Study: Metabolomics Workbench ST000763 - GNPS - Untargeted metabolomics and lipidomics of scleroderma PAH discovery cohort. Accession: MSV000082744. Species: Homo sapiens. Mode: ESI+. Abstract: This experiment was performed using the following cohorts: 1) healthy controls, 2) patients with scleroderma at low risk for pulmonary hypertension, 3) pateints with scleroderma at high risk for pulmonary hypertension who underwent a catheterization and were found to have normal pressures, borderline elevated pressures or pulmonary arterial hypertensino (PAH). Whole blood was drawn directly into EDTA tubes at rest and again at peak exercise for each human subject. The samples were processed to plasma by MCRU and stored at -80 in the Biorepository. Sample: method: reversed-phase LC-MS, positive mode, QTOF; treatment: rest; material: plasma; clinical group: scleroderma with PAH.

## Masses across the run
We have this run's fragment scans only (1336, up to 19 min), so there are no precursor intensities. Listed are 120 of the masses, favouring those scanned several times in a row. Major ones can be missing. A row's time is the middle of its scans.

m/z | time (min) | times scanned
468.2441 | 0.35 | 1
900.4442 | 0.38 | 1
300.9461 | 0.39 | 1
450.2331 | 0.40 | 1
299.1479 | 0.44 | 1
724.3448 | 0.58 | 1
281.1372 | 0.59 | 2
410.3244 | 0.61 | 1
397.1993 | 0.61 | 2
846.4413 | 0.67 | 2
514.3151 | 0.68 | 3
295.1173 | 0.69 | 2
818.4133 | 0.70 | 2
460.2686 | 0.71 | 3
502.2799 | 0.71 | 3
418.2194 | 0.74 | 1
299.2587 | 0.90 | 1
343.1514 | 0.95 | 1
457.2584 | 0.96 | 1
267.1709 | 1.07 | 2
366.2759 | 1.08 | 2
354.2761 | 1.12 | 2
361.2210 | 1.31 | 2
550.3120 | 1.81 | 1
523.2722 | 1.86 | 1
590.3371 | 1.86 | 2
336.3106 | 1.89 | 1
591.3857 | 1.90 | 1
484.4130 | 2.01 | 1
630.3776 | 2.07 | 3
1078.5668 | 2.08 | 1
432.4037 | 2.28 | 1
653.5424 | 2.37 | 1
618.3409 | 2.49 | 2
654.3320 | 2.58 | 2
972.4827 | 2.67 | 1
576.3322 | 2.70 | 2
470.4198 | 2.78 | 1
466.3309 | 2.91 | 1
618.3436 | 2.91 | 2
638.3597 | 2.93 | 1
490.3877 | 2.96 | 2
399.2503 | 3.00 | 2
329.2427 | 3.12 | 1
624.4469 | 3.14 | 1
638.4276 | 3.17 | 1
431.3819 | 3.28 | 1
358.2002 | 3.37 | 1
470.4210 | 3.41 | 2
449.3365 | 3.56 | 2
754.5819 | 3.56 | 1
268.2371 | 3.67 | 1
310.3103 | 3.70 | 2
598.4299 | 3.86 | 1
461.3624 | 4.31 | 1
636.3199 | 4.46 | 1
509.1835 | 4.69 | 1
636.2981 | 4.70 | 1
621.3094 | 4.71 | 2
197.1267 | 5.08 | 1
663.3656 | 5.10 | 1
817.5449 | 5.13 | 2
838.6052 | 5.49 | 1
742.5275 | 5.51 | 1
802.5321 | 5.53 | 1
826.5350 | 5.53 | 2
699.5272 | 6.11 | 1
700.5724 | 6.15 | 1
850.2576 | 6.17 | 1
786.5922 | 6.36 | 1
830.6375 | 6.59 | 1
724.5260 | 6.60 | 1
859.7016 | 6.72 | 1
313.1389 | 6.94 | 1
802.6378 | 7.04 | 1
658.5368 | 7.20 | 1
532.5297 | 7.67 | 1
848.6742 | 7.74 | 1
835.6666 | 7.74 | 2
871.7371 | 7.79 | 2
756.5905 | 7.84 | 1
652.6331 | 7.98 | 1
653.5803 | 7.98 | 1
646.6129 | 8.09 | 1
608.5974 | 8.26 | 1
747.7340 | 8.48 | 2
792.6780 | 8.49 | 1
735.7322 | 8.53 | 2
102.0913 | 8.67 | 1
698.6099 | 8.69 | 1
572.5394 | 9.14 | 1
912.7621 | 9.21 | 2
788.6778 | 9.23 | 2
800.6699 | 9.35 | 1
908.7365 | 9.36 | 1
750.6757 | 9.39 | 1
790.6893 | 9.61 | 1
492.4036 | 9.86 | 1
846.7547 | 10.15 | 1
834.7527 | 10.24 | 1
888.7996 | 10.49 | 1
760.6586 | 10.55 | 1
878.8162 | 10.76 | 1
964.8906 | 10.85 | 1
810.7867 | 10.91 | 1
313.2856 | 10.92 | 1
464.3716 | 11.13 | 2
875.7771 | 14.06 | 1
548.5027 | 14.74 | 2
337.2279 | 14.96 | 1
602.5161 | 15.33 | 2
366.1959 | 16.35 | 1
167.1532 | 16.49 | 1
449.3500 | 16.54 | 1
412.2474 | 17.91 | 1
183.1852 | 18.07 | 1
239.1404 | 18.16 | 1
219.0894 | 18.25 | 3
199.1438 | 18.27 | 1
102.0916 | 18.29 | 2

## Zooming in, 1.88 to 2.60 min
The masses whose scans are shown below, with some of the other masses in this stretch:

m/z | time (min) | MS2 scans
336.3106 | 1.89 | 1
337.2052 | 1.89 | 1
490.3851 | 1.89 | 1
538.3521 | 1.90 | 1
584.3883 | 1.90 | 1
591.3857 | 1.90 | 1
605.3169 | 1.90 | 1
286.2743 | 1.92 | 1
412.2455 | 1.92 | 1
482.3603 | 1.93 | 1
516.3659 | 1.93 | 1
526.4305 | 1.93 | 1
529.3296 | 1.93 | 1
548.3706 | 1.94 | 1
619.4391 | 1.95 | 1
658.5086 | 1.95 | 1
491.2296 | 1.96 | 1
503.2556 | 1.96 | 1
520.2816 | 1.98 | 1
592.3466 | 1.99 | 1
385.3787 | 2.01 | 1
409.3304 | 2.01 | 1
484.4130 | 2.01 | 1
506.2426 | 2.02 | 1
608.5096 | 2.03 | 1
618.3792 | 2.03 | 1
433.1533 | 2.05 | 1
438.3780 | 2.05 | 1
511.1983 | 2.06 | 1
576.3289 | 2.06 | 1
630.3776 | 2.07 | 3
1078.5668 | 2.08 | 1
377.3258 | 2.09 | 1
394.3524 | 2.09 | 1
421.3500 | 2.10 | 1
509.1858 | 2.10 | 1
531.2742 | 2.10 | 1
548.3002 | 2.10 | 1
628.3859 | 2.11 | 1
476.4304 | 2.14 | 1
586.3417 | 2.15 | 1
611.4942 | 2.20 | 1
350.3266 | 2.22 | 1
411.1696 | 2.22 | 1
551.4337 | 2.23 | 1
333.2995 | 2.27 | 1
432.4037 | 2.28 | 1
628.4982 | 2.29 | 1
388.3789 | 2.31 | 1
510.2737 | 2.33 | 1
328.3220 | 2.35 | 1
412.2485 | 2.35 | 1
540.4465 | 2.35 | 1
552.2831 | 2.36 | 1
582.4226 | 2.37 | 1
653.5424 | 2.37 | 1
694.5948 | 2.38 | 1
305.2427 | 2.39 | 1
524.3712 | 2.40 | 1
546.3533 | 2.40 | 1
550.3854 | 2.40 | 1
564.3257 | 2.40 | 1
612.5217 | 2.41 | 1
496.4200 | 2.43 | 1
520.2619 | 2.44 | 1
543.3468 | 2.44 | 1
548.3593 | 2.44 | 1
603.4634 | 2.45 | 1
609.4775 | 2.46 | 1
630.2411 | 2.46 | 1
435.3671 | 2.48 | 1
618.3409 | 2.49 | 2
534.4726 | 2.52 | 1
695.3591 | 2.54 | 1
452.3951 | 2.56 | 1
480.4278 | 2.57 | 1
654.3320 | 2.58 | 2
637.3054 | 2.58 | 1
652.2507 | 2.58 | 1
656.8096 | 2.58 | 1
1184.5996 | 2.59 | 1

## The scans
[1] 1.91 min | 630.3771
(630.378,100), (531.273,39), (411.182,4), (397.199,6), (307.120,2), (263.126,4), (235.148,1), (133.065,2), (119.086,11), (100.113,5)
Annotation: Low-mass fragments fit 119.086 C9H11+, 100.113 C6H14N+. Formula candidates: C32H57NO9P+, score 0.21; C39H52NO6+, score 0.14. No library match.

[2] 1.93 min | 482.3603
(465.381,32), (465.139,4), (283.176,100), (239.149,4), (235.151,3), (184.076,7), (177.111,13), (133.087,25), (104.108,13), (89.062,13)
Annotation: Low-mass fragments fit 133.087 C6H13O3+, 104.108 C5H14NO+. Possible markers: 133.087 (polyethylene glycol unit). Formula: undetermined. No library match.

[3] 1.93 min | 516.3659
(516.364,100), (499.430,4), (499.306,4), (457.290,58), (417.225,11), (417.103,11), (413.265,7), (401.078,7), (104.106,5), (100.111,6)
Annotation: Low-mass fragments fit 104.106 C5H14NO+, 100.111 C6H14N+. Formula: undetermined. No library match.

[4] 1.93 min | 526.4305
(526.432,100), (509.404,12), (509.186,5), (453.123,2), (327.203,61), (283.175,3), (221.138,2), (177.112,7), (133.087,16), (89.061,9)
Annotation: Ion C27H60NO8+, likely [M+NH4]+ of C27H56O8; structure open. Class: Organooxygen compounds.
Peak formulas, by exact mass: 283.175 = C12H27O7+; 327.203 = C14H31O8+ (loss of C13H29N); 509.404 = C27H57O8+ (loss of NH3); 526.432 = C27H60NO8+ (precursor)

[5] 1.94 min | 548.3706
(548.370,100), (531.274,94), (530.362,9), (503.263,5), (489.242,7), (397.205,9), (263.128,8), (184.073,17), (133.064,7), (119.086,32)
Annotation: Composition C28H55NO7P+; not identified further.

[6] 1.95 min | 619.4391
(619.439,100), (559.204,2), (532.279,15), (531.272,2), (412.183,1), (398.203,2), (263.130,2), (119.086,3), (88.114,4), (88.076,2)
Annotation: Best ion formula, uncertain: C31H64NaO10+. Another ion of the same compound would help confirm this.

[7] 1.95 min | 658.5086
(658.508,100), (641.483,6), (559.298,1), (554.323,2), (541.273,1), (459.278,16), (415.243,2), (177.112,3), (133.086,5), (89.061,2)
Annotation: Best ion formula, uncertain: C33H72NO11+.
Chance of each structure for C33H68O11 [M+NH4]+: CCCCCCCCCCCC(C)OCCOCCOCCOCCOCCOCCOCCOCCOCCOCCO: 0.28; C13-Alcohol-10-ethoxylate, CCCCCCCCCCCCCOCCOCCOCCOCCOCCOCCOCCOCCOCCOCCO: 0.10; none of these: 0.62
Peak formulas, by exact mass: 89.061 = C4H9O2+; 133.086 = C6H13O3+; 177.112 = C8H17O4+; 459.278 = C20H43O11+ (loss of C13H29N); 641.483 = C33H69O11+ (loss of NH3); 658.508 = C33H72NO11+ (precursor)

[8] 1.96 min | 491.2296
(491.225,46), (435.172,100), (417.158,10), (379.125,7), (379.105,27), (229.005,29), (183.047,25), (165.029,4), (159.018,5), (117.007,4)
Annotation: Best ion formula, uncertain: C23H41O7P2+.
Peak formulas, by exact mass: 379.105 = C15H25O7P2+ (loss of C8H16); 417.158 = C19H31O6P2+ (loss of C4H10O); 435.172 = C19H33O7P2+ (loss of C4H8)

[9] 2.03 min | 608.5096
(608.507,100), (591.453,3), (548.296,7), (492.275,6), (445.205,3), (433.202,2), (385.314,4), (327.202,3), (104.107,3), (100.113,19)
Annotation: Low-mass fragments fit 104.107 C5H14NO+, 100.113 C6H14N+. Possible markers: 104.107 (choline). Formula: undetermined. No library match.

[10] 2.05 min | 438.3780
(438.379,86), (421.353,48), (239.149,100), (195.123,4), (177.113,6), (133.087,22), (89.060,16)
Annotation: Ion C23H52NO6+, likely [M+NH4]+ of C23H48O6; structure open.
Chance of each structure for C23H48O6 [M+NH4]+: 2-[2-[2-[2-(2-tridecoxyethoxy)ethoxy]ethoxy]ethoxy]ethanol, CCCCCCCCCCCCCOCCOCCOCCOCCOCCO: 0.20; CCCCCCCCCCCC(C)OCCOCCOCCOCCOCCO (in silico): 0.08; CC(C)CC(C)CCCC(C)CCOCCOCCOCCOCCOCCO: 0.03; none of these: 0.69
Peak formulas, by exact mass: 195.123 = C8H19O5+; 239.149 = C10H23O6+ (loss of C13H29N); 421.353 = C23H49O6+ (loss of NH3); 438.379 = C23H52NO6+ (precursor)

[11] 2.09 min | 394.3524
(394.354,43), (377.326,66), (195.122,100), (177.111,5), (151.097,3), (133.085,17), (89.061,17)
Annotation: Ion C21H48NO5+, likely [M+NH4]+ of C21H44O5; structure open. Class: Organooxygen compounds.
Chance of each structure for C21H44O5 [M+NH4]+: 2-[2-[2-(2-tridecoxyethoxy)ethoxy]ethoxy]ethanol, CCCCCCCCCCCCCOCCOCCOCCOCCO: 0.26; 2-[2-[2-[2-(11-methyldodecoxy)ethoxy]ethoxy]ethoxy]ethanol, CC(C)CCCCCCCCCCOCCOCCOCCOCCO: 0.03; none of these: 0.71
Peak formulas, by exact mass: 195.122 = C8H19O5+ (loss of C13H29N); 377.326 = C21H45O5+ (loss of NH3); 394.354 = C21H48NO5+ (precursor)

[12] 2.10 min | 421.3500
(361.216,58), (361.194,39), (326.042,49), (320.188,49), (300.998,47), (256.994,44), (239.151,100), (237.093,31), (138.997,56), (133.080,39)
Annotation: Comes out with scan 10, and together they fit one molecule, C23H48O6, as [M+NH4]+ there and [M+H]+ here. That would make the ion C23H49O6+.

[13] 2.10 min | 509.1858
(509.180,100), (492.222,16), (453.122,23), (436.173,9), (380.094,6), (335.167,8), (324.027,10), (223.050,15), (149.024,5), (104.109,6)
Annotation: Mass differences fit C4H8 to 453.122. Formula: undetermined. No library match.

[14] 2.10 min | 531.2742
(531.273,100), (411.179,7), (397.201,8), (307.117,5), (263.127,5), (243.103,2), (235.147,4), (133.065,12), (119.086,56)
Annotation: Best ion formula, uncertain: C33H39O6+. Another ion of the same compound would help confirm this.
Peak formulas, by exact mass: 119.086 = C9H11+; 133.065 = C9H9O+; 235.147 = C18H19+; 263.127 = C15H19O4+; 307.117 = C16H19O6+; 397.201 = C24H29O5+ (loss of C9H10O); 411.179 = C24H27O6+ (loss of C9H12); 531.273 = C33H39O6+ (precursor)

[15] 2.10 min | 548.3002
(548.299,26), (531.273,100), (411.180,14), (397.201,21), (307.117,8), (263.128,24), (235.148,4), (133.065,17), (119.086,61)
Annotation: Ion C33H42NO6+, likely [M+NH4]+ of C33H38O6; structure open.
Peak formulas, by exact mass: 119.086 = C9H11+; 133.065 = C9H9O+; 235.148 = C18H19+; 263.128 = C15H19O4+; 307.117 = C16H19O6+; 397.201 = C24H29O5+ (loss of C9H13NO); 411.180 = C24H27O6+ (loss of C9H15N); 531.273 = C33H39O6+ (loss of NH3); 548.299 = C33H42NO6+ (precursor)

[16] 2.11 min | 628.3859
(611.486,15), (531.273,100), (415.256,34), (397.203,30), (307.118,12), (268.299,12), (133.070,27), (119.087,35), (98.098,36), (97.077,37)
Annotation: Low-mass fragments fit 98.098 C6H12N+, 97.077 C5H9N2+. Formula: undetermined. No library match.

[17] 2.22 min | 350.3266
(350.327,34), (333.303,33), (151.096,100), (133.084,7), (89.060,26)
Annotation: Tentatively 2-[2-(2-tridecoxyethoxy)ethoxy]ethanol, CCCCCCCCCCCCCOCCOCCOCCO or a related isomer (C19H40O4, [M+NH4]+).
Peak formulas, by exact mass: 151.096 = C6H15O4+ (loss of C13H29N); 350.327 = C19H44NO4+ (precursor)

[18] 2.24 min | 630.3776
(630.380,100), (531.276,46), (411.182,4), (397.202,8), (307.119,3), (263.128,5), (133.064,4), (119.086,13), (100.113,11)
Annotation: Low-mass fragments fit 119.086 C9H11+. Formula candidates: C39H52NO6+, score 0.15; C32H57NO9P+, score 0.09. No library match.

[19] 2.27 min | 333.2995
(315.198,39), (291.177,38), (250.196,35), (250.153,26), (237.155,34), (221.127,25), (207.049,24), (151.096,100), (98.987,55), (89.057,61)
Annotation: Elutes with scan 17, and the two masses fit one molecule, C19H40O4, as [M+NH4]+ there and [M+H]+ here. From this scan alone: Formula: undetermined. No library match.

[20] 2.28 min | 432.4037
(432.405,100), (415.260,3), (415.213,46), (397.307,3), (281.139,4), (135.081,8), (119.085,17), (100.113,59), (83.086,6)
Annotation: Best ion formula, uncertain: C25H54NO4+.
Peak formulas, by exact mass: 83.086 = C6H11+; 100.113 = C6H14N+; 119.085 = C9H11+; 135.081 = C9H11O+; 432.405 = C25H54NO4+ (precursor)

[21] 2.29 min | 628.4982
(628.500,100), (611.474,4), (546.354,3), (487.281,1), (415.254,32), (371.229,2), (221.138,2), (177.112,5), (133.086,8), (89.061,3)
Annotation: Ion C32H70NO10+, likely [M+NH4]+ of C32H66O10; structure open. Class: Organooxygen compounds.
Chance of each structure for C32H66O10 [M+NH4]+: CCCCCCCCCCCCCCOCCOCCOCCOCCOCCOCCOCCOCCOCCO: 0.44; CCCCCCCCCCCCC(C)OCCOCCOCCOCCOCCOCCOCCOCCOCCO (in silico): 0.03; none of these: 0.53
Peak formulas, by exact mass: 89.061 = C4H9O2+; 133.086 = C6H13O3+; 177.112 = C8H17O4+; 221.138 = C10H21O5+; 371.229 = C16H35O9+; 415.254 = C18H39O10+; 611.474 = C32H67O10+ (loss of NH3); 628.500 = C32H70NO10+ (precursor)

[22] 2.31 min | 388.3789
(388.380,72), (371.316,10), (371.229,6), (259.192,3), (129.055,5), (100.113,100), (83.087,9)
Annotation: Best ion formula, uncertain: C23H50NO3+.
Peak formulas, by exact mass: 100.113 = C6H14N+; 388.380 = C23H50NO3+ (precursor)

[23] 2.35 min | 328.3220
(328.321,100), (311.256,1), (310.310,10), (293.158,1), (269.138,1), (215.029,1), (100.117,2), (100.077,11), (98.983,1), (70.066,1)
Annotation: Best ion formula, uncertain: C20H42NO2+. A better scan would help confirm this.
Peak formulas, by exact mass: 100.077 = C5H10NO+; 310.310 = C20H40NO+ (loss of H2O); 328.321 = C20H42NO2+ (precursor)

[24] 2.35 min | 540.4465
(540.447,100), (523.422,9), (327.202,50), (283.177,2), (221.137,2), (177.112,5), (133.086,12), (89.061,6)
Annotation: Ion C28H62NO8+, likely [M+NH4]+ of C28H58O8; structure open.
Chance of each structure for C28H58O8 [M+NH4]+: CCCCCCCCCCCCCCOCCOCCOCCOCCOCCOCCOCCO: 0.26; CCCCCCCCCCCCC(C)OCCOCCOCCOCCOCCOCCOCCO (in silico): 0.06; none of these: 0.68
Peak formulas, by exact mass: 283.177 = C12H27O7+; 327.202 = C14H31O8+; 523.422 = C28H59O8+ (loss of NH3); 540.447 = C28H62NO8+ (precursor)

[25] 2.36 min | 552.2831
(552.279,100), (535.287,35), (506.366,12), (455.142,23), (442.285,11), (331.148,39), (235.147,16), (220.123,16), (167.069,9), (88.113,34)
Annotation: Low-mass fragments fit 88.113 C5H14N+. Formula: undetermined. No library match.

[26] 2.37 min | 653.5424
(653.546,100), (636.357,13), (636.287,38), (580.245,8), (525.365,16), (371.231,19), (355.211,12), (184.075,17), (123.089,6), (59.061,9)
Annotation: Low-mass fragments fit 59.061 C2H7N2+. Formula: undetermined. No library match.

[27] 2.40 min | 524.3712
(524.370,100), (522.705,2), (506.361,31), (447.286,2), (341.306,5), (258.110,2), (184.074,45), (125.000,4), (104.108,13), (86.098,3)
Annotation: Fragments are those of a lysophosphatidylcholine. Mass fits LPC 18:0, C26H54NO7P, as [M+H]+.
Peak formulas, by exact mass: 86.098 = C5H12N+; 104.108 = C5H14NO+; 125.000 = C2H6O4P+; 184.074 = C5H15NO4P+; 258.110 = C8H21NO6P+; 341.306 = C21H41O3+ (loss of C5H14NO4P); 447.286 = C23H44O6P+; 506.361 = C26H53NO6P+ (loss of H2O); 524.370 = C26H55NO7P+ (precursor)

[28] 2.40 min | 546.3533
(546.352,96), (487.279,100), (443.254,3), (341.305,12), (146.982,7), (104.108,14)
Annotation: Appears at about the same time as scan 27, and together they fit one molecule, C26H54NO7P, as [M+H]+ there and [M+Na]+ here. [M+Na]+ of LPC 18:0, C26H54NO7P; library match, given at the level the spectrum supports.
Peak formulas, by exact mass: 104.108 = C5H14NO+; 146.982 = C2H5NaO4P+; 341.305 = C21H41O3+; 443.254 = C21H41NaO6P+ (loss of C5H13NO); 487.279 = C23H45NaO7P+ (loss of C3H9N); 546.352 = C26H54NNaO7P+ (precursor)

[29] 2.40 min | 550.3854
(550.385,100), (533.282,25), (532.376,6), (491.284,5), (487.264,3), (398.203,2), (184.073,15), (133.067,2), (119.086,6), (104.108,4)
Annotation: LPC 20:1, C28H56NO7P, [M+H]+; lysophosphatidylcholine by its class-specific fragments.
Peak formulas, by exact mass: 104.108 = C5H14NO+; 119.086 = C9H11+; 184.073 = C5H15NO4P+; 532.376 = C28H55NO6P+ (loss of H2O); 550.385 = C28H57NO7P+ (precursor)

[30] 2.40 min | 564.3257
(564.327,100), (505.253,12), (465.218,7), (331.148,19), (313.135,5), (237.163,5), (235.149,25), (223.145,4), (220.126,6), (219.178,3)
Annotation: Mass differences fit C3H9N to 505.253. Formula: undetermined. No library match.

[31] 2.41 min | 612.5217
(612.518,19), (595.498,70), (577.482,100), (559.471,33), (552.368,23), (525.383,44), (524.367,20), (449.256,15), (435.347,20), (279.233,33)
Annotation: Ion C36H70NO6+, likely [M+NH4]+ of C36H66O6; structure open.
Peak formulas, by exact mass: 279.233 = C18H31O2+; 559.471 = C36H63O4+ (loss of 2 H2O + NH3); 577.482 = C36H65O5+ (loss of H2O + NH3); 595.498 = C36H67O6+ (loss of NH3); 612.518 = C36H70NO6+ (precursor)

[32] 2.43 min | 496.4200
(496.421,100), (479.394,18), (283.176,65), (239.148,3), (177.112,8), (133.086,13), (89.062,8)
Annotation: Ion C26H58NO7+, likely [M+NH4]+ of C26H54O7; structure open.
Peak formulas, by exact mass: 239.148 = C10H23O6+; 283.176 = C12H27O7+; 479.394 = C26H55O7+ (loss of NH3); 496.421 = C26H58NO7+ (precursor)

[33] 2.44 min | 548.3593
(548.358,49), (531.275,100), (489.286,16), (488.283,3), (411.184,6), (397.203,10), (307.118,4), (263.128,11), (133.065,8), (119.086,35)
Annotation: Best ion formula, uncertain: C26H54NNaO7P+. The selected precursor is its M+2 isotope peak.

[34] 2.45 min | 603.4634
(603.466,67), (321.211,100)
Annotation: Formula candidates: C34H67O6S+, score 0.10. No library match.

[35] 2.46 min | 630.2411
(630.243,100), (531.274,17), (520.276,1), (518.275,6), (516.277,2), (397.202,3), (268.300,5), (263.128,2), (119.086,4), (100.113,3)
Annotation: Low-mass fragments fit 119.086 C9H11+, 100.113 C6H14N+. Formula: undetermined. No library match.

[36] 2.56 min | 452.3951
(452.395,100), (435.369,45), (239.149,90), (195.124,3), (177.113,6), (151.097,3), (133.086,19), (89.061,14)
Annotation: Ion C24H54NO6+, likely [M+NH4]+ of C24H50O6; structure open.
Chance of each structure for C24H50O6 [M+NH4]+: CCCCCCCCCCCCCCOCCOCCOCCOCCOCCO: 0.43; CCCCCCCCCCCCC(C)OCCOCCOCCOCCOCCO (in silico): 0.05; none of these: 0.52
Peak formulas, by exact mass: 239.149 = C10H23O6+; 435.369 = C24H51O6+ (loss of NH3); 452.395 = C24H54NO6+ (precursor)

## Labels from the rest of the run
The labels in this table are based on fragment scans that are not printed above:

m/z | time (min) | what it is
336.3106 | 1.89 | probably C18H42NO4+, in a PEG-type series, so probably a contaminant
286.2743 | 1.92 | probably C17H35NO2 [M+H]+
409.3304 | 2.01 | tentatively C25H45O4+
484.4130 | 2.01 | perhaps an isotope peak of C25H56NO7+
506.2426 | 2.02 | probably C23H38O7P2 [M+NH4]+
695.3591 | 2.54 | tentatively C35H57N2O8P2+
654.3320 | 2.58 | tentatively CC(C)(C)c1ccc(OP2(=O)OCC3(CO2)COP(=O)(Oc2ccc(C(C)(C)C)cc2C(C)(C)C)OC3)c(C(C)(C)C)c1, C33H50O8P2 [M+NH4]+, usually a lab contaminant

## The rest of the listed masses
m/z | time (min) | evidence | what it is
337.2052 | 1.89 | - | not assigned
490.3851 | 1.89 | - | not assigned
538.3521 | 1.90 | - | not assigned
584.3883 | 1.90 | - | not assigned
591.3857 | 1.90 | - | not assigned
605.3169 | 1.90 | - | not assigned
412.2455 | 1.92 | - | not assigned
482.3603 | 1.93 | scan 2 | not assigned
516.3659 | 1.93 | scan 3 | not assigned
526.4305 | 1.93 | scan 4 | probably C27H56O8 [M+NH4]+
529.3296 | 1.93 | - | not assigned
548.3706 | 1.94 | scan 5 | probably C28H55NO7P+
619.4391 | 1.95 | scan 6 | tentatively C31H64NaO10+
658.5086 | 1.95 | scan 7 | tentatively C33H72NO11+
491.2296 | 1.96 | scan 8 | tentatively C23H41O7P2+
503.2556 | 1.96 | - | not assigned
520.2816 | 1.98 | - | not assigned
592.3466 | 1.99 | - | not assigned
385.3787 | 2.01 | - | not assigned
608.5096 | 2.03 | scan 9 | not assigned
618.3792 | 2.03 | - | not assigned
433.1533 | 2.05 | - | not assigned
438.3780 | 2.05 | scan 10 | probably C23H48O6 [M+NH4]+
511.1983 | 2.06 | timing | probably [M+Na]+ of the molecule that gives 506.2426 (C23H38O7P2)
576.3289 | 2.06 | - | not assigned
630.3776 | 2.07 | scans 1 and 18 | not assigned
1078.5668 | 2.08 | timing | probably [2M+NH4]+ of the molecule that gives 548.3002 (C33H38O6)
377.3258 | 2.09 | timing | probably [M+H]+ of the molecule that gives 394.3524 (C21H44O5)
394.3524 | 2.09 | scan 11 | probably C21H44O5 [M+NH4]+
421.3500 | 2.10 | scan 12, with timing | probably [M+H]+ of the molecule that gives 438.3780 (C23H48O6)
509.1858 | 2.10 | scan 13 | not assigned
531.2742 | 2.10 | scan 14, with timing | probably [M+H]+ of the molecule that gives 548.3002 (C33H38O6)
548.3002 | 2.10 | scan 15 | probably C33H38O6 [M+NH4]+
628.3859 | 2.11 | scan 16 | not assigned
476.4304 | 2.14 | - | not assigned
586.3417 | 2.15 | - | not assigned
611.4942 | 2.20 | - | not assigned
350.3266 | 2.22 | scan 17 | tentatively 2-[2-(2-tridecoxyethoxy)ethoxy]ethanol or an isomer, C19H40O4 [M+NH4]+, usually a lab contaminant
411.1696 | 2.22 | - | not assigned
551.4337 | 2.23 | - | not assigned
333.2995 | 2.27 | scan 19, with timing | probably [M+H]+ of the molecule that gives 350.3266 (tentatively 2-[2-(2-tridecoxyethoxy)ethoxy]ethanol or an isomer), usually a lab contaminant
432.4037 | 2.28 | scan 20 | tentatively C25H54NO4+
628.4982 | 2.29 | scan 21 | probably C32H66O10 [M+NH4]+
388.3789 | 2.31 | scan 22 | tentatively C23H50NO3+
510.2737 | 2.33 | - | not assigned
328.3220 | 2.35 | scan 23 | tentatively C20H42NO2+
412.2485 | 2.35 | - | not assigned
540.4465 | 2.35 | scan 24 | probably C28H58O8 [M+NH4]+, in a PEG-type series, so probably a contaminant
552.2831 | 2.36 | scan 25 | not assigned
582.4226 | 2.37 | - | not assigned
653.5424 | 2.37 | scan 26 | not assigned
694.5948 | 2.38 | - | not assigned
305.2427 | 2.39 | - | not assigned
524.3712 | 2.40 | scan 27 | LPC 18:0, C26H54NO7P [M+H]+
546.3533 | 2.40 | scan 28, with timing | probably [M+Na]+ of the molecule that gives 524.3712 (LPC 18:0)
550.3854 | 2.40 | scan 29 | LPC 20:1, C28H56NO7P [M+H]+
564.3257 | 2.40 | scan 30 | not assigned
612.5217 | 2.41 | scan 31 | probably C36H66O6 [M+NH4]+
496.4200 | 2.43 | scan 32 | probably C26H54O7 [M+NH4]+, in a PEG-type series, so probably a contaminant
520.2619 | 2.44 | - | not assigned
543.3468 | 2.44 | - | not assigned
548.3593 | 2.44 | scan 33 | perhaps an isotope peak of C26H54NNaO7P+
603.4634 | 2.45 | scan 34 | not assigned
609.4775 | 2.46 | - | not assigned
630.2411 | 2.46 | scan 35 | not assigned
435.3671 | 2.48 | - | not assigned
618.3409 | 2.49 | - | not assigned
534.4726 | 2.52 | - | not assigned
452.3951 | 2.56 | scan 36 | probably C24H50O6 [M+NH4]+, in a PEG-type series, so probably a contaminant
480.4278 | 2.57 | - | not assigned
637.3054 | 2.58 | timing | probably [M+H]+ of the molecule that gives 654.3320 (C33H50O8P2), usually a lab contaminant
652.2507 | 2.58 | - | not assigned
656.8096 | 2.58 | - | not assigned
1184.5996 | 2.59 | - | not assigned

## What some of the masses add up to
- At 2.02 min, 2 masses probably come from one molecule, C23H38O7P2: 506.2426 [M+NH4]+ and 511.1983 [M+Na]+.
- At 2.05 min, 2 masses probably come from one molecule, C23H48O6: 438.3780 [M+NH4]+ and 421.3500 [M+H]+.
- At 2.09 min, 2 masses probably come from one molecule, C21H44O5: 394.3524 [M+NH4]+ and 377.3258 [M+H]+.
- At 2.10 min, 3 masses probably come from one molecule, C33H38O6: 548.3002 [M+NH4]+, 531.2742 [M+H]+ and 1078.5668 [2M+NH4]+.
- At 2.22 min, 2 masses probably come from one molecule, tentatively 2-[2-(2-tridecoxyethoxy)ethoxy]ethanol or an isomer (C19H40O4), usually a lab contaminant: 350.3266 [M+NH4]+ and 333.2995 [M+H]+.
- At 2.40 min, 2 masses probably come from one molecule, LPC 18:0 (C26H54NO7P): 524.3712 [M+H]+ and 546.3533 [M+Na]+.
- At 2.58 min, 2 masses probably come from one molecule, tentatively CC(C)(C)c1ccc(OP2(=O)OCC3(CO2)COP(=O)(Oc2ccc(C(C)(C)C)cc2C(C)(C)C)OC3)c(C(C)(C)C)c1 (C33H50O8P2), usually a lab contaminant: 654.3320 [M+NH4]+ and 637.3054 [M+H]+.